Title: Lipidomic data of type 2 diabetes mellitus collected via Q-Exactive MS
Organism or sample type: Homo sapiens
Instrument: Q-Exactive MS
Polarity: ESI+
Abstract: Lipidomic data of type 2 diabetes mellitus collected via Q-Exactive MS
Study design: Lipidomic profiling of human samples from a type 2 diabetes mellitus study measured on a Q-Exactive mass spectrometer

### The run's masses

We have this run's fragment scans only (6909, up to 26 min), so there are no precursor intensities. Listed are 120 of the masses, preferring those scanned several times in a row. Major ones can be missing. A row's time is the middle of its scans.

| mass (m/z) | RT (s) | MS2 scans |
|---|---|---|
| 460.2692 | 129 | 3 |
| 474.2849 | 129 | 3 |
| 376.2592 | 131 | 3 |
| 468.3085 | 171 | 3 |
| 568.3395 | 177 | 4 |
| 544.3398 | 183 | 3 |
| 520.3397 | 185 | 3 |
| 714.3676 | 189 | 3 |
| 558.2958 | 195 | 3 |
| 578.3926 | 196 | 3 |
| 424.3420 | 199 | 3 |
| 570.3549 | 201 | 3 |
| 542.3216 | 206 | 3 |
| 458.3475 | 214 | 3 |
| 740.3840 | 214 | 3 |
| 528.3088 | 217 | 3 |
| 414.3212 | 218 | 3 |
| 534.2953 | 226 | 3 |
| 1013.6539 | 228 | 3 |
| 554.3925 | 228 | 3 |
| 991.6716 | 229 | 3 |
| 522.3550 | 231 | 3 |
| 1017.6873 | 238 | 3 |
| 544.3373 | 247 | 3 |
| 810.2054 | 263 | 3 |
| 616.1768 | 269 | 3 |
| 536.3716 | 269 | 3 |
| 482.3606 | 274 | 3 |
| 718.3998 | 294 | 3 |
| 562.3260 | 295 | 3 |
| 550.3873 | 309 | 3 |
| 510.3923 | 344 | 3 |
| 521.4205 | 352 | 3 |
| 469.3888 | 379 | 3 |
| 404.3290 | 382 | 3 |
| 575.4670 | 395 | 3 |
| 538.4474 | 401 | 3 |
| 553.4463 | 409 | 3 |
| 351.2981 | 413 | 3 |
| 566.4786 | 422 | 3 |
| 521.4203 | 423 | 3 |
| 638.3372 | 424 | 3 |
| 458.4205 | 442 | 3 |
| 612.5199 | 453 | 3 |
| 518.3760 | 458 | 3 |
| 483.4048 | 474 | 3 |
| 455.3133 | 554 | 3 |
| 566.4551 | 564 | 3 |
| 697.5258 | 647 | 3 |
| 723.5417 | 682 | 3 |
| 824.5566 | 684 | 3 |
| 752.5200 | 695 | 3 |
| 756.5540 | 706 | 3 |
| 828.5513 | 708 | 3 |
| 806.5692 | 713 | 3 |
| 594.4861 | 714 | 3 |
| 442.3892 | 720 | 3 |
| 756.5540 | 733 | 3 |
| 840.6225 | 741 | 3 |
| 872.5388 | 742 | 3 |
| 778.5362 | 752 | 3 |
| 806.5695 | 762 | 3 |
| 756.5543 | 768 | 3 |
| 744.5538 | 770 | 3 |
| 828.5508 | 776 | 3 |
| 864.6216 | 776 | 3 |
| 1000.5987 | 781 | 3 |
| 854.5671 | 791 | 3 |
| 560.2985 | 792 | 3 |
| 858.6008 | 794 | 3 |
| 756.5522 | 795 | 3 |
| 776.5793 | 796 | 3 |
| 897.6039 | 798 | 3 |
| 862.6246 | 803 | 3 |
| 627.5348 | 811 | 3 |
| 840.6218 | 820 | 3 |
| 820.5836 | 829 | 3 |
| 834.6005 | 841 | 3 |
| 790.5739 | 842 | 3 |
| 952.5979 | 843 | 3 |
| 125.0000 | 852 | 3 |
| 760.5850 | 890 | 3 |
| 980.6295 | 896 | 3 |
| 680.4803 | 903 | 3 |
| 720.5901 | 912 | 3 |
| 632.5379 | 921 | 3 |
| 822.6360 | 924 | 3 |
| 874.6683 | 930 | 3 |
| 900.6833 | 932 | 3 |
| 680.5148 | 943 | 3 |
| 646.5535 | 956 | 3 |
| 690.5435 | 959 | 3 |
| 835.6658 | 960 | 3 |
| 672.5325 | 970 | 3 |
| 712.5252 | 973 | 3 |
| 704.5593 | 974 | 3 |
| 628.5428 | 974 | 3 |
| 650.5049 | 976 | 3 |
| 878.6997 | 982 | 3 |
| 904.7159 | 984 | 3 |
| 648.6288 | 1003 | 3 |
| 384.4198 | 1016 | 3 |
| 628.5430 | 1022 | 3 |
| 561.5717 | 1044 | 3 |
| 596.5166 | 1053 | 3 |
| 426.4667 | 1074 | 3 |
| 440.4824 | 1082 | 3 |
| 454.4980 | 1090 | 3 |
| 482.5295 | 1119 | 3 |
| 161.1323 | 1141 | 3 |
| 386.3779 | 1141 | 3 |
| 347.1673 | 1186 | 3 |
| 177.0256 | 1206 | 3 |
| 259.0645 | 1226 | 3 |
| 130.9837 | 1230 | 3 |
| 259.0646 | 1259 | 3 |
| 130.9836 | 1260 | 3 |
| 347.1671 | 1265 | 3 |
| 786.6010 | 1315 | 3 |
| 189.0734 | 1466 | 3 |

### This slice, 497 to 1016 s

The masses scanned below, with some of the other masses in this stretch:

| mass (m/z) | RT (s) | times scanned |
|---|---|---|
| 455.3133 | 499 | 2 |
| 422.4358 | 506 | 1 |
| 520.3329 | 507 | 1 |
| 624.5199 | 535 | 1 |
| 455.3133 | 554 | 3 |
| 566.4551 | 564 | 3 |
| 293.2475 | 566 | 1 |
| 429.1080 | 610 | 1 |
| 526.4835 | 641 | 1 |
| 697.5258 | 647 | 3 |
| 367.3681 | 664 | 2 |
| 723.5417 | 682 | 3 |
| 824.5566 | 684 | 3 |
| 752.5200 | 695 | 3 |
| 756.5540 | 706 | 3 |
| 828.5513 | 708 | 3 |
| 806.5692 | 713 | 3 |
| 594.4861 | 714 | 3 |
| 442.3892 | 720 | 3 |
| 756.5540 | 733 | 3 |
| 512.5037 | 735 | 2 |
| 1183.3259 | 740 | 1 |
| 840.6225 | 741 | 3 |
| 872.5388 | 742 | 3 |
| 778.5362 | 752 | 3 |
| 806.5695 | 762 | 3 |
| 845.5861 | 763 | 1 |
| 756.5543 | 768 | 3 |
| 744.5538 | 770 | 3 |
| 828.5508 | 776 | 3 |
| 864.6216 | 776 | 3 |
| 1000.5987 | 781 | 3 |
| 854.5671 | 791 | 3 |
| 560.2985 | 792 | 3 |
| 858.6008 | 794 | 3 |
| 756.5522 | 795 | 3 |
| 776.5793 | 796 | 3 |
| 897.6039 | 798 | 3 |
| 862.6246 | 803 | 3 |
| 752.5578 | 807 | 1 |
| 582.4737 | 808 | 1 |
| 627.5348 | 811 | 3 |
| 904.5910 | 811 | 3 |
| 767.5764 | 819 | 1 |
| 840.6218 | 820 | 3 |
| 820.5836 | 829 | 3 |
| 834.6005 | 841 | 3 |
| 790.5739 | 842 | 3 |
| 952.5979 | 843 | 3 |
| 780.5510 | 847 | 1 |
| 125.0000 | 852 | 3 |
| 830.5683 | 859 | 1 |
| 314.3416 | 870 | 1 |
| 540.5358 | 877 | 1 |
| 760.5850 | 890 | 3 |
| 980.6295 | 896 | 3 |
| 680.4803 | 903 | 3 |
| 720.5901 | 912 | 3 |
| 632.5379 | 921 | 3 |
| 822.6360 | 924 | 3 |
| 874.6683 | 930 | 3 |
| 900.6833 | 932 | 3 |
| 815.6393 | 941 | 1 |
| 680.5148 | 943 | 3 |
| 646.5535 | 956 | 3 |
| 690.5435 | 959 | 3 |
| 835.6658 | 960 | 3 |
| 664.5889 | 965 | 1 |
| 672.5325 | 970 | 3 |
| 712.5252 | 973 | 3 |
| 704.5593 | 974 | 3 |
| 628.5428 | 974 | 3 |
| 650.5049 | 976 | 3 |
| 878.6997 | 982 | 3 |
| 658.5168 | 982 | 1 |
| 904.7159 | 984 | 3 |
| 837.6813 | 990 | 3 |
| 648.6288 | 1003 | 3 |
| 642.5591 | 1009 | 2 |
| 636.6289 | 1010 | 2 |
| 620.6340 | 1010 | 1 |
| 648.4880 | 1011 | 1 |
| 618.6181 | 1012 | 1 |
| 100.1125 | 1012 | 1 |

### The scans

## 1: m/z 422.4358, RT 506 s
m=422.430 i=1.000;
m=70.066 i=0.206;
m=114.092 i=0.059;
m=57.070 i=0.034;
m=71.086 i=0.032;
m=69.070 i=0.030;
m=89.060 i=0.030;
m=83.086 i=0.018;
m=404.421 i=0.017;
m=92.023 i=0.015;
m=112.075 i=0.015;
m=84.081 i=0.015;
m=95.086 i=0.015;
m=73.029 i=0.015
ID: Candidate ion formulas, none certain: C28H56NO+ 0.76. Top candidate: [M+H]+ of C28H55NO. Assuming C28H56NO+: fragments: 114.092 C6H12NO+, 112.075 C6H10NO+, 95.086 C7H11+, 84.081 C5H10N+, 83.086 C6H11+, 71.086 C5H11+, 70.066 C4H8N+, 69.070 C5H9+, 57.070 C4H9+.

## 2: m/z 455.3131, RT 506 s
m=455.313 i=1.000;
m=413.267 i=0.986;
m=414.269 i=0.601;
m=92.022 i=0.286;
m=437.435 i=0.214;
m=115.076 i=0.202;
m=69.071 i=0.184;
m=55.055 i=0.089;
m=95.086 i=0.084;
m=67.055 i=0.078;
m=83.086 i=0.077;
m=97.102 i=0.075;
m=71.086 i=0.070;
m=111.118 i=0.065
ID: Ion formula probably C27H44NaO4+. This scan alone may not settle the call.
Fragment ions:
  455.313 = precursor
  413.267 = C24H38NaO4+
  115.076 = C6H11O2+
  111.118 = C8H15+
  97.102 = C7H13+
  95.086 = C7H11+
  83.086 = C6H11+
  71.086 = C5H11+
  69.071 = C5H9+
  67.055 = C5H7+
  55.055 = C4H7+

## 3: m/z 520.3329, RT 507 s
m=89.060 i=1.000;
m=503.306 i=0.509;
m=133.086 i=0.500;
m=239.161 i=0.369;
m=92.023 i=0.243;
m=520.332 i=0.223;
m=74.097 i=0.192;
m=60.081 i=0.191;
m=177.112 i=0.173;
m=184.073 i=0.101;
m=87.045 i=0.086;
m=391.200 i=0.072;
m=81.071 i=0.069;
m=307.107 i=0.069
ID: Likely undecaethylene glycol, OCCOCCOCCOCCOCCOCCOCCOCCOCCOCCOCCO (C22H46O12, [M+NH4]+). Likely class: Organooxygen compounds.
Fragment ions:
  520.332 = precursor
  177.112 = C8H17O4+ (*CCOCCOCCOCCO)
  133.086 = C6H13O3+ (*CCOCCOCCO)
  89.060 = C4H9O2+ (*CCOCCO)
  87.045 = C4H7O2+
  81.071 = C6H9+
Structure candidates for C22H46O12 [M+NH4]+, most likely first:
  0.83 undecaethylene glycol, OCCOCCOCCOCCOCCOCCOCCOCCOCCOCCOCCO
  0.17 something else

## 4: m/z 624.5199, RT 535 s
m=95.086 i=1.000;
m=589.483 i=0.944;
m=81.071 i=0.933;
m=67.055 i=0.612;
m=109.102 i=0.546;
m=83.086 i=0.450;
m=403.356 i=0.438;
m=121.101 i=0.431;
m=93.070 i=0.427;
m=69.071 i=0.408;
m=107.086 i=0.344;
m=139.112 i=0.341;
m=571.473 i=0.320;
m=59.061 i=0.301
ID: Ion formula probably C37H70NO6+.
Fragment ions:
  589.483 = C37H65O5+
  571.473 = C37H63O4+
  139.112 = C9H15O+
  121.101 = C9H13+
  109.102 = C8H13+
  107.086 = C8H11+
  95.086 = C7H11+
  93.070 = C7H9+
  83.086 = C6H11+
  81.071 = C6H9+
  69.071 = C5H9+
  67.055 = C5H7+

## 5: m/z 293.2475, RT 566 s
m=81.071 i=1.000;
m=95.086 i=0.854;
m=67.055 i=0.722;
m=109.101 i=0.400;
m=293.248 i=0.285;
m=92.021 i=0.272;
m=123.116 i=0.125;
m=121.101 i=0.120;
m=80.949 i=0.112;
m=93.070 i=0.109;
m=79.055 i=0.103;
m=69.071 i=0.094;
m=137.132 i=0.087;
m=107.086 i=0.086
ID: Composition C19H33O2+; not identified further. Likely class: Fatty Acyls.
Fragment ions:
  293.248 = precursor
  137.132 = C10H17+
  123.116 = C9H15+
  121.101 = C9H13+
  109.101 = C8H13+
  107.086 = C8H11+
  95.086 = C7H11+
  93.070 = C7H9+
  81.071 = C6H9+
  79.055 = C6H7+
  69.071 = C5H9+
  67.055 = C5H7+

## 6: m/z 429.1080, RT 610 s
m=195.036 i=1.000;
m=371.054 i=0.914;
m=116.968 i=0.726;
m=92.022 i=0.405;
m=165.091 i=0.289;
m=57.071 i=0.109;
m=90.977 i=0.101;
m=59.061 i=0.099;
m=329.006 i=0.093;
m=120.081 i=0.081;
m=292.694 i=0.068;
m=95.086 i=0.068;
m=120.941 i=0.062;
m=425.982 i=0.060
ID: By mass alone: 95.086 C7H11+, 57.071 C4H9+.

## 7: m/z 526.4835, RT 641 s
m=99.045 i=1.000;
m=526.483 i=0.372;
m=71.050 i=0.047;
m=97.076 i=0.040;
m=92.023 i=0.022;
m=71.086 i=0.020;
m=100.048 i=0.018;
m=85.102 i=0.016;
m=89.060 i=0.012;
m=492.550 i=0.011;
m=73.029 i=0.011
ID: The ion is best explained as C32H64NO4+.
Fragment ions:
  526.483 = precursor
  99.045 = C5H7O2+
  71.050 = C4H7O+

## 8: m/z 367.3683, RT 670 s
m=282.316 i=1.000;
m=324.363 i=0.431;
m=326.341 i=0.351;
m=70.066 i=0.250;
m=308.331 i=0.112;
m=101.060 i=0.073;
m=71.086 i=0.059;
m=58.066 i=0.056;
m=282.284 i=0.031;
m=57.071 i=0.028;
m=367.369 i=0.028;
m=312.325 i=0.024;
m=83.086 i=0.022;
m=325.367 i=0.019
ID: Composition C23H47N2O+; not identified further.
Fragment ions:
  367.369 = precursor
  324.363 = C22H46N+
  282.316 = C19H40N+
  71.086 = C5H11+
  70.066 = C4H8N+
  58.066 = C3H8N+

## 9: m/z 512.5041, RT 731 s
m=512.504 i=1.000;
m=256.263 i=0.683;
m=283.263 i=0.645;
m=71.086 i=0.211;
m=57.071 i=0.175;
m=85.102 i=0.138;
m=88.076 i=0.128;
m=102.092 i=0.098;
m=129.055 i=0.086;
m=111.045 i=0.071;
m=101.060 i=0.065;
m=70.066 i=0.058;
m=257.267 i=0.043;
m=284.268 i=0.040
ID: Composition C32H66NO3+; not identified further. Likely class: Fatty Acyls.
Fragment ions:
  512.504 = precursor
  283.263 = C18H35O2+
  256.263 = C16H34NO+
  129.055 = C6H9O3+
  111.045 = C6H7O2+
  101.060 = C5H9O2+
  85.102 = C6H13+
  71.086 = C5H11+
  57.071 = C4H9+

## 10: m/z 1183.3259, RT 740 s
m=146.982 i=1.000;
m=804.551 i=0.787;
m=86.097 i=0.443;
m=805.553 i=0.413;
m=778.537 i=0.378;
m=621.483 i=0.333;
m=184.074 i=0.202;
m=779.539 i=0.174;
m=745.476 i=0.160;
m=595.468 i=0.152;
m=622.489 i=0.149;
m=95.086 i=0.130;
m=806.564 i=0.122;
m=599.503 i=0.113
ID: By mass alone: 95.086 C7H11+, 86.097 C5H12N+.

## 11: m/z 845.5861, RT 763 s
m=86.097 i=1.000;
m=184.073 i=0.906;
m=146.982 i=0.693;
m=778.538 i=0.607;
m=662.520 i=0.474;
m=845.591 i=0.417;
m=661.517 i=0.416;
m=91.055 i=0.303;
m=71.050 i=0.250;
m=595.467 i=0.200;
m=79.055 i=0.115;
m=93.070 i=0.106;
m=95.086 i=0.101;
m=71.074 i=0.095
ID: By mass alone: 95.086 C7H11+, 93.070 C7H9+, 91.055 C7H7+, 86.097 C5H12N+, 79.055 C6H7+, 71.050 C4H7O+. Possible markers: 91.055 (benzyl or tropylium).

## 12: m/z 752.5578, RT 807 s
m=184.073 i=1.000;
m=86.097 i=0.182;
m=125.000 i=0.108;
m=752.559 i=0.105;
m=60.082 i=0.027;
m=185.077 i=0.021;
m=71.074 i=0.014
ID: Composition C43H79NO7P+; not identified further. Likely class: Glycerophospholipids.
Fragment ions:
  752.559 = precursor
  184.073 = C5H15NO4P+
  125.000 = C2H6O4P+
  86.097 = C5H12N+

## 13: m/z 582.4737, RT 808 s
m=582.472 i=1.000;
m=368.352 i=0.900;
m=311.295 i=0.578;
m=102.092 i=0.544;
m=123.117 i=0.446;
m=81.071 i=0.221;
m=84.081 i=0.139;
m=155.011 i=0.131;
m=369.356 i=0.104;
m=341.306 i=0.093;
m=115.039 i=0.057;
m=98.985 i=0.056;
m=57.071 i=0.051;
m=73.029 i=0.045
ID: Ion formula probably C34H64NO6+. This scan alone may not settle the call.
Fragment ions:
  582.472 = precursor
  341.306 = C21H41O3+
  311.295 = C20H39O2+
  123.117 = C9H15+
  115.039 = C5H7O3+
  102.092 = C5H12NO+
  84.081 = C5H10N+
  81.071 = C6H9+
  73.029 = C3H5O2+
  57.071 = C4H9+

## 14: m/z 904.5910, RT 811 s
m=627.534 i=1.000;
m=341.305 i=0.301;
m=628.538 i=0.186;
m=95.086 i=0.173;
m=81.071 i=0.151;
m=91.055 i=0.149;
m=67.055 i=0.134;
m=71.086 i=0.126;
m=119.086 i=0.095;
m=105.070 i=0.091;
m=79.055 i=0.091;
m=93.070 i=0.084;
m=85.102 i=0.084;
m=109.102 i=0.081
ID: Lipid: PI 38:4 (C47H83O13P, [M+NH4]+).
Fragment ions:
  119.086 = C9H11+
  109.102 = C8H13+
  105.070 = C8H9+
  95.086 = C7H11+
  93.070 = C7H9+
  91.055 = C7H7+
  85.102 = C6H13+
  81.071 = C6H9+
  79.055 = C6H7+
  71.086 = C5H11+
  67.055 = C5H7+

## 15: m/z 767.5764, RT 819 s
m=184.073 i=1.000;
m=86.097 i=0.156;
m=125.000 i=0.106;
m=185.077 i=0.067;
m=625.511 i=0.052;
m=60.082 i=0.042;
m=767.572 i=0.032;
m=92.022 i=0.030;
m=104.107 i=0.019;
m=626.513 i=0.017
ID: Ion formula probably C44H81NO7P+. The selected precursor is its M+1 isotope peak.

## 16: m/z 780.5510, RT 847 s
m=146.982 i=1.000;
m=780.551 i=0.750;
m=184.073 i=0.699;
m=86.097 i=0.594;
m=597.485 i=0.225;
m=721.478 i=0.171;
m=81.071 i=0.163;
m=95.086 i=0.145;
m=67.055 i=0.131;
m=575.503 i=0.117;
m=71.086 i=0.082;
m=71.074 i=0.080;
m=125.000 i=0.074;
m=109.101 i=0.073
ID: Lipid PC 34:2 (C42H80NO8P, [M+Na]+); chains and positions are not fixed. Another ion of the same compound would help confirm this.
Fragment ions:
  780.551 = precursor
  721.478 = C39H71NaO8P+
  575.503 = C35H68NaO4+
  146.982 = C2H5NaO4P+
  109.101 = C8H13+
  95.086 = C7H11+
  86.097 = C5H12N+
  81.071 = C6H9+
  71.086 = C5H11+
  67.055 = C5H7+

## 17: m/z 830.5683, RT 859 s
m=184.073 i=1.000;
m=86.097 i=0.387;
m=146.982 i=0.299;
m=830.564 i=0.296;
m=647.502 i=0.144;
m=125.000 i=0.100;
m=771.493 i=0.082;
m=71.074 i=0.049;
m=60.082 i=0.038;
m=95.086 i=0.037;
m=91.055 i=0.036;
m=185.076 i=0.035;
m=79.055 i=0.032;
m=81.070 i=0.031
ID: Composition C46H82NNaO8P+; not identified further. Likely class: Glycerophospholipids.
Fragment ions:
  830.564 = precursor
  146.982 = C2H5NaO4P+
  86.097 = C5H12N+

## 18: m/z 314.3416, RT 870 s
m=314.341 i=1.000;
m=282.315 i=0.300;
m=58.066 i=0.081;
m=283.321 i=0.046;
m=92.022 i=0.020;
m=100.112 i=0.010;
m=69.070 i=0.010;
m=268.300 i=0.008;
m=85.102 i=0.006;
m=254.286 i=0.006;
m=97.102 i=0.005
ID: Composition C20H44NO+; not identified further.
Fragment ions:
  314.341 = precursor
  282.315 = C19H40N+
  58.066 = C3H8N+

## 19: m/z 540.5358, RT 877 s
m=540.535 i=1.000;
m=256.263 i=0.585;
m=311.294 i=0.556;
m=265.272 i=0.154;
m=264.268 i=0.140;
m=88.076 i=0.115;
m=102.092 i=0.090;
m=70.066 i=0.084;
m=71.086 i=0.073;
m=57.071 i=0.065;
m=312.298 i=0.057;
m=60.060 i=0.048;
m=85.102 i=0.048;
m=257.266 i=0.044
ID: Composition C34H70NO3+; not identified further.
Fragment ions:
  540.535 = precursor
  256.263 = C16H34NO+
  102.092 = C5H12NO+
  88.076 = C4H10NO+
  85.102 = C6H13+
  71.086 = C5H11+
  70.066 = C4H8N+
  57.071 = C4H9+
Structure candidates for C34H69NO3 [M+H]+, most likely first:
  0.14 2-[dodecyl(2-hydroxyethyl)amino]ethyl octadecanoate, CCCCCCCCCCCCCCCCCC(=O)OCCN(CCO)CCCCCCCCCCCC
  0.86 something else

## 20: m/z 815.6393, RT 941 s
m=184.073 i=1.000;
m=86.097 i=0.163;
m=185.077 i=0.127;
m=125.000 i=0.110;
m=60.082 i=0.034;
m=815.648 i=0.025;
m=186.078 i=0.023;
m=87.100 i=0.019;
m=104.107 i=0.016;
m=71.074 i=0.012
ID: Ion formula probably C47H89N2NaO5P+. Another ion of the same compound would help confirm this.
Fragment ions:
  815.648 = precursor
  86.097 = C5H12N+

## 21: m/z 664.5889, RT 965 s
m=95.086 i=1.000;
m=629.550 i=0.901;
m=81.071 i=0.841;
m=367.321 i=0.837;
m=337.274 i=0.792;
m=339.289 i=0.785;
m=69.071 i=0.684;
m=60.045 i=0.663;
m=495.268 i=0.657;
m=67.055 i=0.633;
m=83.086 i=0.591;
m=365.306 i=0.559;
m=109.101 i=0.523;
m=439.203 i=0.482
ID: Composition C41H78NO5+; not identified further. Likely class: Glycerolipids.
Fragment ions:
  365.306 = C23H41O3+
  337.274 = C21H37O3+
  109.101 = C8H13+
  95.086 = C7H11+
  83.086 = C6H11+
  81.071 = C6H9+
  69.071 = C5H9+
  67.055 = C5H7+

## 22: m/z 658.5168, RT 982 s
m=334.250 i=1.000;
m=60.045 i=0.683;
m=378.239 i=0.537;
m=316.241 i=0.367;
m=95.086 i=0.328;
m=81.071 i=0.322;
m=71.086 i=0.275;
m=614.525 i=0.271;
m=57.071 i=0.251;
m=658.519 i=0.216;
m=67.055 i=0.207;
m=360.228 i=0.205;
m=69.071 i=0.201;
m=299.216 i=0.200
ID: By mass alone: 95.086 C7H11+, 81.071 C6H9+, 71.086 C5H11+, 69.071 C5H9+.

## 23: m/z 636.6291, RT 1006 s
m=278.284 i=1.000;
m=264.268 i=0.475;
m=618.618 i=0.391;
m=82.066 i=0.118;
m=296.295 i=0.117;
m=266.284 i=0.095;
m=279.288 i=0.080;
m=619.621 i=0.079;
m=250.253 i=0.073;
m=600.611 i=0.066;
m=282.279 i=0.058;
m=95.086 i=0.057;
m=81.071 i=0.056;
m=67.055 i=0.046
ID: Cer 41:1;O2, C41H81NO3, [M+H]+; ceramide by its class-specific fragments.
Fragment ions:
  600.611 = C41H78NO+
  296.295 = C19H38NO+
  266.284 = C18H36N+
  250.253 = C17H32N+
  95.086 = C7H11+
  82.066 = C5H8N+
  81.071 = C6H9+
  67.055 = C5H7+

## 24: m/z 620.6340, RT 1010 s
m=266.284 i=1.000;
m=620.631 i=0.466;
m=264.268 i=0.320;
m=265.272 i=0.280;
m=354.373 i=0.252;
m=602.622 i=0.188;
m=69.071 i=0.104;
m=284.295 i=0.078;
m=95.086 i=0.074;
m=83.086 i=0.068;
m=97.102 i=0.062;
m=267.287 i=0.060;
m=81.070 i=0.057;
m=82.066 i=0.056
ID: Composition C41H82NO2+; not identified further.

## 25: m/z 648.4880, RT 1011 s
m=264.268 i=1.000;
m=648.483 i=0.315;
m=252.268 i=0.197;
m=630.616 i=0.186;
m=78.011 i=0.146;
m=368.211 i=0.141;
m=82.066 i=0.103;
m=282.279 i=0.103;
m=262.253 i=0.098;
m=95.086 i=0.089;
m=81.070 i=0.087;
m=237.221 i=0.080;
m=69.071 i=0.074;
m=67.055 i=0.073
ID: By mass alone: 95.086 C7H11+, 82.066 C5H8N+, 81.070 C6H9+, 69.071 C5H9+, 67.055 C5H7+.

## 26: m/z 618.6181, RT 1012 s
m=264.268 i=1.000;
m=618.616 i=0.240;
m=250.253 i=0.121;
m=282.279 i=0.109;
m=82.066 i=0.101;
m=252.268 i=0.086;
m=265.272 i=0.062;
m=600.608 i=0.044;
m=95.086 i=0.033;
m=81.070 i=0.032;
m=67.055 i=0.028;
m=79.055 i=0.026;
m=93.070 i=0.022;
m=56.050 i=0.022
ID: Comes out with scan 23, and together they fit one molecule, C41H81NO3, as [M+H]+ there and [M+H-H2O]+ here. So this ion is probably C41H80NO2+.

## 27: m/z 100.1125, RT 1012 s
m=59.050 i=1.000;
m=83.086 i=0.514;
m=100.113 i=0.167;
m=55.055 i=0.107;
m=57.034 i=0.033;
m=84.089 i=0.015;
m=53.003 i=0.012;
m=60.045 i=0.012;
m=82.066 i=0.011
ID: Composition C6H14N+; not identified further. Some main peaks are unassigned, so the spectrum may be mixed.

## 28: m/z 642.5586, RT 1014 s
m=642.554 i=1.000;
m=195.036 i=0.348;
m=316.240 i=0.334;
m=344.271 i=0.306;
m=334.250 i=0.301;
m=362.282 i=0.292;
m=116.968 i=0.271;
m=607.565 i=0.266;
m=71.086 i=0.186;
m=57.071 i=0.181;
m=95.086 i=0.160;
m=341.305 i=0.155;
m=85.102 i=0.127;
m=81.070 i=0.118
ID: Candidate ion formulas, none certain: C38H77NO4P+ 0.13. By mass alone: 95.086 C7H11+, 85.102 C6H13+, 81.070 C6H9+, 71.086 C5H11+.

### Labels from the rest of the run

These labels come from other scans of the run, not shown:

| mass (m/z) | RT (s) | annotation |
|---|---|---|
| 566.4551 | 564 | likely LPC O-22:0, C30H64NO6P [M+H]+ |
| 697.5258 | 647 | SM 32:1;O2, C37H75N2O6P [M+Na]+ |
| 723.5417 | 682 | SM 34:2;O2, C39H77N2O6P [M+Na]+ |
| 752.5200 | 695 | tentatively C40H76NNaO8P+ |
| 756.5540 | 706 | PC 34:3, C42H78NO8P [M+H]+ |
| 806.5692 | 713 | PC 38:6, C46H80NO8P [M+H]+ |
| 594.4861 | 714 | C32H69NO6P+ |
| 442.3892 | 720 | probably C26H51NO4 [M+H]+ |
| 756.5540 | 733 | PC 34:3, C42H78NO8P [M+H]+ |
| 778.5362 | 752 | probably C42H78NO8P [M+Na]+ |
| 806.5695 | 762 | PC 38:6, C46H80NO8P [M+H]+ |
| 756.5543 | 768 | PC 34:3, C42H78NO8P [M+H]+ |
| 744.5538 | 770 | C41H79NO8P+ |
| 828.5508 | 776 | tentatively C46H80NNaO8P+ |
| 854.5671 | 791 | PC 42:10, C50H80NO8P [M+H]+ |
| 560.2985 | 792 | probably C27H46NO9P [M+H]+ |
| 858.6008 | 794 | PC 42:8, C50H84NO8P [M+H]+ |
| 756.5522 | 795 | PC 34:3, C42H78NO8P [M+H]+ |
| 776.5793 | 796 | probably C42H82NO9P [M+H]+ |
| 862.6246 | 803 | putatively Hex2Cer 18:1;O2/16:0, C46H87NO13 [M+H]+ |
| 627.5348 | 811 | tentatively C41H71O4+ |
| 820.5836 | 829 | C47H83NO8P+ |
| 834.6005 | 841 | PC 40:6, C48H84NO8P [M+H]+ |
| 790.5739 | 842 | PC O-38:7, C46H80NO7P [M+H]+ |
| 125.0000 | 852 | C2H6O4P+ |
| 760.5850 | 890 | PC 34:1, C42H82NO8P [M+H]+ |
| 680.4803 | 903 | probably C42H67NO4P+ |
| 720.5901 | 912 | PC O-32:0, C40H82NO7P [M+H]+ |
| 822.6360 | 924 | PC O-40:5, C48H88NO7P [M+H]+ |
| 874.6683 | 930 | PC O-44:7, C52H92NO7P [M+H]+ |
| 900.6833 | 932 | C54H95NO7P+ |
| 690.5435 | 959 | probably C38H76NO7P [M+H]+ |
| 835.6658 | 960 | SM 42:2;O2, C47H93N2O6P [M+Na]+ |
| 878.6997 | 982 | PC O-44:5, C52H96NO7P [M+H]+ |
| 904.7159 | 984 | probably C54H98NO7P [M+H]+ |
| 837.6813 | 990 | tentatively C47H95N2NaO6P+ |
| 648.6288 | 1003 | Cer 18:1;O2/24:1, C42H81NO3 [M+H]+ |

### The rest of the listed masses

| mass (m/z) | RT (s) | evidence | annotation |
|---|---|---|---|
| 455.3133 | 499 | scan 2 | tentatively C27H44NaO4+ |
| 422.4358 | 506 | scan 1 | no label |
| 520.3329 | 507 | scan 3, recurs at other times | likely undecaethylene glycol, C22H46O12 [M+NH4]+, usually a lab contaminant (perhaps background, or a peak's tail) |
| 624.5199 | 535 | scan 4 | tentatively C37H70NO6+ |
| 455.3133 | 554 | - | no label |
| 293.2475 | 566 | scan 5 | C19H33O2+ |
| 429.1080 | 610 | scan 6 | no label |
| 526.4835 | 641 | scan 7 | C32H64NO4+ |
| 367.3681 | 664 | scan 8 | C23H47N2O+ |
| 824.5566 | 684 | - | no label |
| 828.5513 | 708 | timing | probably [M+Na]+ of the molecule that gives 806.5692 (PC 38:6) |
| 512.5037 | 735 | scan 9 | C32H66NO3+ |
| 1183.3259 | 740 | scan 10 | no label |
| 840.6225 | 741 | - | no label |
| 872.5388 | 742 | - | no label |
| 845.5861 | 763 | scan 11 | no label |
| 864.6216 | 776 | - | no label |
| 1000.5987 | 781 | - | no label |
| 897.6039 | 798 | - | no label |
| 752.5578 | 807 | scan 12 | C43H79NO7P+ |
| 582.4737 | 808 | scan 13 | tentatively C34H64NO6+ |
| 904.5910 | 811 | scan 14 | PI 38:4, C47H83O13P [M+NH4]+ |
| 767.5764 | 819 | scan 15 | perhaps an isotope peak of C44H81NO7P+ |
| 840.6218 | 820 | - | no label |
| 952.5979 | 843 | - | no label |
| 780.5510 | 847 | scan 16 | likely PC 34:2, C42H80NO8P [M+Na]+ |
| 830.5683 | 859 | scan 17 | C46H82NNaO8P+ |
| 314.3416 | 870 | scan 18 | C20H44NO+ |
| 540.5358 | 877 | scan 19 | C34H70NO3+ |
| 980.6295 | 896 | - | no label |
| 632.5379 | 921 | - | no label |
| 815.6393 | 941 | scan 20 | tentatively C47H89N2NaO5P+ |
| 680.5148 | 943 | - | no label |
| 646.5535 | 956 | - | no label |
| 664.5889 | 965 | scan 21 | C41H78NO5+ |
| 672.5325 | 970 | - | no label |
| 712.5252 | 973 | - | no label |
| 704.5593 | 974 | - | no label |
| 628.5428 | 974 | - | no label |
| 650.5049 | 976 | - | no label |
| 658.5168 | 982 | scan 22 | no label |
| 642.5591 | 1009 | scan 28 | no label |
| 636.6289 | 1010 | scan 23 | Cer 41:1;O2, C41H81NO3 [M+H]+ |
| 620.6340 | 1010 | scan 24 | probably C41H82NO2+ |
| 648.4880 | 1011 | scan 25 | no label |
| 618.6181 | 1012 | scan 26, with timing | probably [M+H-H2O]+ of the molecule that gives 636.6289 (Cer 41:1;O2) |
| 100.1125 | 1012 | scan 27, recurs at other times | probably C6H14N+ (the spectrum may be mixed) (perhaps background, or a peak's tail) |

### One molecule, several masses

- At 713 s, 2 masses probably come from one molecule, PC 38:6 (C46H80NO8P): 806.5692 [M+H]+ and 828.5513 [M+Na]+.
- At 1010 s, 2 masses probably come from one molecule, Cer 41:1;O2 (C41H81NO3): 636.6289 [M+H]+ and 618.6181 [M+H-H2O]+.